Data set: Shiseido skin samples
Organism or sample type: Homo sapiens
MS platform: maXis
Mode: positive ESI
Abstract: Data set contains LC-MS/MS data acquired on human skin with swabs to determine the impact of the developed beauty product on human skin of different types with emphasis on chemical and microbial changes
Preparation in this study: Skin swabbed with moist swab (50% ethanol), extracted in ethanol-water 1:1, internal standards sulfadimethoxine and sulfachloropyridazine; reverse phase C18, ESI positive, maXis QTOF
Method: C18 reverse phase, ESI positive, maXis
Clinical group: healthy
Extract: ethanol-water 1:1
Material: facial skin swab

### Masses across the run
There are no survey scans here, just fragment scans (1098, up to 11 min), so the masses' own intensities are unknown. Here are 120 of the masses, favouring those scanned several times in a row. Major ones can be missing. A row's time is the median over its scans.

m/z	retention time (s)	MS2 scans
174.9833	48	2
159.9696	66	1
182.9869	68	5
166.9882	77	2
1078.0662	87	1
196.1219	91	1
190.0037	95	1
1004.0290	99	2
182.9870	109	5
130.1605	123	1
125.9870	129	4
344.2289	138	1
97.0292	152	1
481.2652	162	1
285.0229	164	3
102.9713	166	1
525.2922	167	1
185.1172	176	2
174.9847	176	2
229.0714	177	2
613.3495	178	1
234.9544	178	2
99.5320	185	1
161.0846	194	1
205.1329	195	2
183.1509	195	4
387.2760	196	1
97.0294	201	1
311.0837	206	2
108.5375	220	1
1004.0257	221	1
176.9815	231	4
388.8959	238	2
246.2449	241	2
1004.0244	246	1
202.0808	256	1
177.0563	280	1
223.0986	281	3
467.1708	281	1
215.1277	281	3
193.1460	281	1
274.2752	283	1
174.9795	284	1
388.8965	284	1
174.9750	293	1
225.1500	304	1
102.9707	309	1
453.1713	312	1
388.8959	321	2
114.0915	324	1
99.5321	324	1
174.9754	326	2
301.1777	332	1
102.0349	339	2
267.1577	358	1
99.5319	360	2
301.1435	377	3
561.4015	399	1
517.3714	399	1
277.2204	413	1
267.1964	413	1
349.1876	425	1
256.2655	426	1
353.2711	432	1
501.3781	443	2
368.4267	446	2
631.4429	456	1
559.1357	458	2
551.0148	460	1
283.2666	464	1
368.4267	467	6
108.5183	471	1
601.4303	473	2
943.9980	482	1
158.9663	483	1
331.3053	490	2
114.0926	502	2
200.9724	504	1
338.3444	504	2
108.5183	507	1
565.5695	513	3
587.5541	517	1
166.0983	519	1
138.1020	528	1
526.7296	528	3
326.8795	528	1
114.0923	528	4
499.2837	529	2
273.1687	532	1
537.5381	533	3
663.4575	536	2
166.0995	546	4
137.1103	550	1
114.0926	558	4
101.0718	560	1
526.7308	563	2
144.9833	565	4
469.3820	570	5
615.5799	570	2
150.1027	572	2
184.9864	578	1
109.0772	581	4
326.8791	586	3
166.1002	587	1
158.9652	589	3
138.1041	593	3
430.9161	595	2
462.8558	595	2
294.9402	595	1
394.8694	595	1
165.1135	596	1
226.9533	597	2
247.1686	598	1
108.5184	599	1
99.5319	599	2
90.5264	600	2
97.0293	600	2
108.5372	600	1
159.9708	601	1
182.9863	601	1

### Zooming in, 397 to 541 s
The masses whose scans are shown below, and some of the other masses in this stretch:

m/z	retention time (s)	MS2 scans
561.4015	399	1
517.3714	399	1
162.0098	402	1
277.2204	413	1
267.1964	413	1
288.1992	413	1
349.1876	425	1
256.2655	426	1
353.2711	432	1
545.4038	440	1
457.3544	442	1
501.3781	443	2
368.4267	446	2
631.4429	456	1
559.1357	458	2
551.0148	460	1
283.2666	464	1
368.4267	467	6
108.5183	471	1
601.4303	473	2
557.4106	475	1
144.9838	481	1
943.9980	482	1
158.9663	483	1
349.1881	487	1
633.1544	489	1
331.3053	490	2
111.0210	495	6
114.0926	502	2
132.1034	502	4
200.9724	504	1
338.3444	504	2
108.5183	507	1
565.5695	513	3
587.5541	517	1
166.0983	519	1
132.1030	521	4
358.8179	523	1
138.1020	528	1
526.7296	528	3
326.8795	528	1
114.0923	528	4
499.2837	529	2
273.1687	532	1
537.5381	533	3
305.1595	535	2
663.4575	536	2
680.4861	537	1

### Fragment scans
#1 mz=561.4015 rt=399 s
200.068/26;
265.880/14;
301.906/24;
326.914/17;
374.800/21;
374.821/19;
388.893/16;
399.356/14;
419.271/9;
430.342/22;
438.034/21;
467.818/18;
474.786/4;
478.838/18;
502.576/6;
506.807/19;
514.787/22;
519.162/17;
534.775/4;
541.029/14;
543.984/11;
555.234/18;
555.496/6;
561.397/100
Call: Ion formula probably C28H58NaO9+. Another ion of the same compound would help confirm this. Some main peaks are unassigned, so the spectrum may be mixed.

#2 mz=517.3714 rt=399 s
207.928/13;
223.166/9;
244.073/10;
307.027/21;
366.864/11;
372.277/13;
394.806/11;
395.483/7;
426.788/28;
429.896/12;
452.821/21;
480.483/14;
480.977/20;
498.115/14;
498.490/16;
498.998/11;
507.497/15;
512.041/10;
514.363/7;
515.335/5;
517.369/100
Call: Ion formula C26H54NaO8+; adduct and structure open. Another ion of the same compound would help confirm this. Some main peaks are unassigned, so the spectrum may be mixed.

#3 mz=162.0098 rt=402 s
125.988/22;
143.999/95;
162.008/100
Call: Likely inorganic or metal-containing ion. This scan alone may not settle the call.

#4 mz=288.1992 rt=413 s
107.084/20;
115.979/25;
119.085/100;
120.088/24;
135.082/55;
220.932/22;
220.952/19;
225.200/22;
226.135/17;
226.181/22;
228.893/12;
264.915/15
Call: Ion C18H26NO2+, likely [M+NH4]+ of C18H22O2; structure open. Likely class: Benzene and substituted derivatives. This scan alone may not settle the call.
Fragment ions:
  m/z 107.084 C8H11+ (loss of C10H15NO2)
  m/z 119.085 C9H11+ (loss of C9H15NO2)
  m/z 135.082 C9H11O+ (loss of C9H15NO)

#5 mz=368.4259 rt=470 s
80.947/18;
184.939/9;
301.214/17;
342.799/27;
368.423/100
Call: Ion formula probably C25H54N+.

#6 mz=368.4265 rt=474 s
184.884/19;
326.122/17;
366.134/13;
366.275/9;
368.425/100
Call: Ion formula probably C25H54N+.

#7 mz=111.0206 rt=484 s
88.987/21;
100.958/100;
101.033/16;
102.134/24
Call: Ion C2H8O3P+, likely [M+H]+ of C2H7O3P; structure open.

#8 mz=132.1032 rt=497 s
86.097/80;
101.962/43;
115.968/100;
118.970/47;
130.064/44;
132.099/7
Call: Ion formula probably C6H14NO2+. Some main peaks are unassigned, so the spectrum may be mixed.

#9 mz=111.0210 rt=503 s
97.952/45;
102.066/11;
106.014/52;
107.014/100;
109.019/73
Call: Ion formula probably C2H8O3P+. Some main peaks are unassigned, so the spectrum may be mixed.

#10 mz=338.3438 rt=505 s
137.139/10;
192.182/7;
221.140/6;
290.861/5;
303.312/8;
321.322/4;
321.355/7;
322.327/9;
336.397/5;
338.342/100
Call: Ion formula probably C22H44NO+. This scan alone may not settle the call.

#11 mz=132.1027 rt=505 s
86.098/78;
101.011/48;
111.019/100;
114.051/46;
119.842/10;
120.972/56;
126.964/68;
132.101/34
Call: Ion C6H14NO2+, likely [M+H]+ of C6H13NO2; structure open. Some main peaks are unassigned, so the spectrum may be mixed.

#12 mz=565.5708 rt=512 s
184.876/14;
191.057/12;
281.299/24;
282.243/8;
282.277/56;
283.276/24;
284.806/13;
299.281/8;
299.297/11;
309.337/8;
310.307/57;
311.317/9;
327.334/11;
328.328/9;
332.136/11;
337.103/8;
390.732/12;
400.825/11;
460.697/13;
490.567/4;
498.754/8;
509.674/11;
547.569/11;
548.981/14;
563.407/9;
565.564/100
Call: Likely N-[2-(hexadecanoylamino)ethyl]octadecanamide, CCCCCCCCCCCCCCCCCC(=O)NCCNC(=O)CCCCCCCCCCCCCCC or a close isomer (C36H72N2O2, [M+H]+). Likely class: Fatty Acyls. This scan alone may not settle the call.
Fragment ions:
  m/z 281.299 C18H37N2+
  m/z 282.243 C17H32NO2+
  m/z 282.277 C18H36NO+
  m/z 283.276 C17H35N2O+
  m/z 299.297 C19H39O2+
  m/z 310.307 C20H40NO+
  m/z 327.334 C20H43N2O+
  m/z 565.564 C36H73N2O2+ precursor

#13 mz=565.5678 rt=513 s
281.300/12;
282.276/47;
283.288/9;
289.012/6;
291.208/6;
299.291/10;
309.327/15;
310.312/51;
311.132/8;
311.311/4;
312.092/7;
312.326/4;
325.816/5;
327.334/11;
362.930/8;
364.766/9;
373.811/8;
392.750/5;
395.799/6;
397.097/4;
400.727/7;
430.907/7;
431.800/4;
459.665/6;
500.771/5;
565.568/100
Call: Ion formula C36H73N2O2+; adduct and structure open. This scan alone may not settle the call.

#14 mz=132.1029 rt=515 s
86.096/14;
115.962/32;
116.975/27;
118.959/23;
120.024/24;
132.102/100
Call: Ion formula probably C6H14NO2+.

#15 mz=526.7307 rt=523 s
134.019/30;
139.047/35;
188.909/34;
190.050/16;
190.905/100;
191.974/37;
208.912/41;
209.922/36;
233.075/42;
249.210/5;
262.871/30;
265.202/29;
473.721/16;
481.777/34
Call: Likely inorganic or metal-containing ion. This scan alone may not settle the call.

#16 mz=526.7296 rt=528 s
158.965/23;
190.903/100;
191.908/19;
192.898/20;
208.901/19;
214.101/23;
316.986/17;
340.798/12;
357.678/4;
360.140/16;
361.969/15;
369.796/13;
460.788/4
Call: Likely inorganic or metal-containing ion. This scan alone may not settle the call.

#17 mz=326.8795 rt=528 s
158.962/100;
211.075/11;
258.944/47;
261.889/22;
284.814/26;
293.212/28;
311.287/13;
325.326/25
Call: Likely inorganic or metal-containing ion. This scan alone may not settle the call.

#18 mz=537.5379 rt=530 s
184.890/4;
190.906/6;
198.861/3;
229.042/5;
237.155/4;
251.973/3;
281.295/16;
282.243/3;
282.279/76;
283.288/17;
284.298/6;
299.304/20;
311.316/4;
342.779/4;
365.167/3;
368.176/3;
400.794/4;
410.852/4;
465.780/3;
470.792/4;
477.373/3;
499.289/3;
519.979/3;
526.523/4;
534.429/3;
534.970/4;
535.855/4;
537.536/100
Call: Tentatively N-[2-(hexadecanoylamino)ethyl]hexadecanamide, CCCCCCCCCCCCCCCC(=O)NCCNC(=O)CCCCCCCCCCCCCCC or a related isomer (C34H68N2O2, [M+H]+). Likely class: Fatty Acyls.
Fragment ions:
  m/z 281.295 C18H37N2+
  m/z 282.243 C17H32NO2+
  m/z 282.279 C18H36NO+
  m/z 284.298 C18H38NO+
  m/z 299.304 C18H39N2O+
  m/z 537.536 C34H69N2O2+ precursor

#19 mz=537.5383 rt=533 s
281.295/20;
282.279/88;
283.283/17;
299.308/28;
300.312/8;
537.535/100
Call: Tentatively N-[2-(hexadecanoylamino)ethyl]hexadecanamide, CCCCCCCCCCCCCCCC(=O)NCCNC(=O)CCCCCCCCCCCCCCC or a related isomer (C34H68N2O2, [M+H]+). Likely class: Fatty Acyls.
Fragment ions:
  m/z 281.295 C18H37N2+
  m/z 282.279 C18H36NO+
  m/z 299.308 C18H39N2O+
  m/z 537.535 C34H69N2O2+ precursor

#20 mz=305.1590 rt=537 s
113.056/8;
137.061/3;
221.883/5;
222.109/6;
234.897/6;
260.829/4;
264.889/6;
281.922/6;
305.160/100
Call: Ion formula probably C12H26NaO7+. Another ion of the same compound would help confirm this.

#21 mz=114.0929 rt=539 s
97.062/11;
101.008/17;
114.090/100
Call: Ion formula probably C6H12NO+. Another ion of the same compound would help confirm this.

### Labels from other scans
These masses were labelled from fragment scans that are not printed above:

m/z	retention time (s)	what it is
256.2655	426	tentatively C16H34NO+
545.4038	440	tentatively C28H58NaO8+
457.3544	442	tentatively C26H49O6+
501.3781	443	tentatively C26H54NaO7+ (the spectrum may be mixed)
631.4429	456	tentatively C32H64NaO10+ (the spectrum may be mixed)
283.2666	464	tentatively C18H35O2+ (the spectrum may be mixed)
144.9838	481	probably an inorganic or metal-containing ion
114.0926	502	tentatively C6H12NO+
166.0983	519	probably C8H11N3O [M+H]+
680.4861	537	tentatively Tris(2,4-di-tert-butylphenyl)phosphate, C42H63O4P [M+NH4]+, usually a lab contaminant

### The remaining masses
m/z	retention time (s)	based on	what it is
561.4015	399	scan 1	tentatively C28H58NaO9+ (the spectrum may be mixed)
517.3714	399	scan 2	probably C26H54NaO8+ (the spectrum may be mixed)
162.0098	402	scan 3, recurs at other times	probably an inorganic or metal-containing ion (perhaps background, or a peak's tail)
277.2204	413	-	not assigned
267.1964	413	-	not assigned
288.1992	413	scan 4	probably C18H22O2 [M+NH4]+
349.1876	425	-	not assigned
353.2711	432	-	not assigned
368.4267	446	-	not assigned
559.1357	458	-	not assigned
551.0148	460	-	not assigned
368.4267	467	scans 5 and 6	tentatively C25H54N+
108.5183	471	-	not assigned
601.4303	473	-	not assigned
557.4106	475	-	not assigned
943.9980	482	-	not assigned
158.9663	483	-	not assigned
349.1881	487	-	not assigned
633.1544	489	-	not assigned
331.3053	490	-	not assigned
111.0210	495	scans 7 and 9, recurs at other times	probably C2H7O3P [M+H]+ (perhaps background, or a peak's tail)
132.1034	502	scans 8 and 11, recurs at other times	probably C6H13NO2 [M+H]+ (the spectrum may be mixed) (perhaps background, or a peak's tail)
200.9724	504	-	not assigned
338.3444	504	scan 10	tentatively C22H44NO+
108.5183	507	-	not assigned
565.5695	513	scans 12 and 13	likely N-[2-(hexadecanoylamino)ethyl]octadecanamide or an isomer, C36H72N2O2 [M+H]+, usually a lab contaminant
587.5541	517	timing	probably [M+Na]+ of the molecule that gives 565.5695 (likely N-[2-(hexadecanoylamino)ethyl]octadecanamide or an isomer), usually a lab contaminant
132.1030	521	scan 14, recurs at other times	tentatively C6H14NO2+ (perhaps background, or a peak's tail)
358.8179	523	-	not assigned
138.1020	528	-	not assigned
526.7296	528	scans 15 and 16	probably an inorganic or metal-containing ion
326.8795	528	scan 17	probably an inorganic or metal-containing ion
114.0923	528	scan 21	tentatively C6H12NO+
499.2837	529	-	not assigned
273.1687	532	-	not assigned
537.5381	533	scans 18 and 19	tentatively N-[2-(hexadecanoylamino)ethyl]hexadecanamide or an isomer, C34H68N2O2 [M+H]+, usually a lab contaminant
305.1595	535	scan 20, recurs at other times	tentatively C12H26NaO7+ (perhaps background, or a peak's tail)
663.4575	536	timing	probably [M+H]+ of the molecule that gives 680.4861 (tentatively Tris(2,4-di-tert-butylphenyl)phosphate), usually a lab contaminant

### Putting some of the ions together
- At 513 s, 2 masses probably come from one molecule, likely N-[2-(hexadecanoylamino)ethyl]octadecanamide or an isomer (C36H72N2O2), usually a lab contaminant: 565.5695 [M+H]+ and 587.5541 [M+Na]+.
- At 537 s, 2 masses probably come from one molecule, tentatively Tris(2,4-di-tert-butylphenyl)phosphate (C42H63O4P), usually a lab contaminant: 680.4861 [M+NH4]+ and 663.4575 [M+H]+.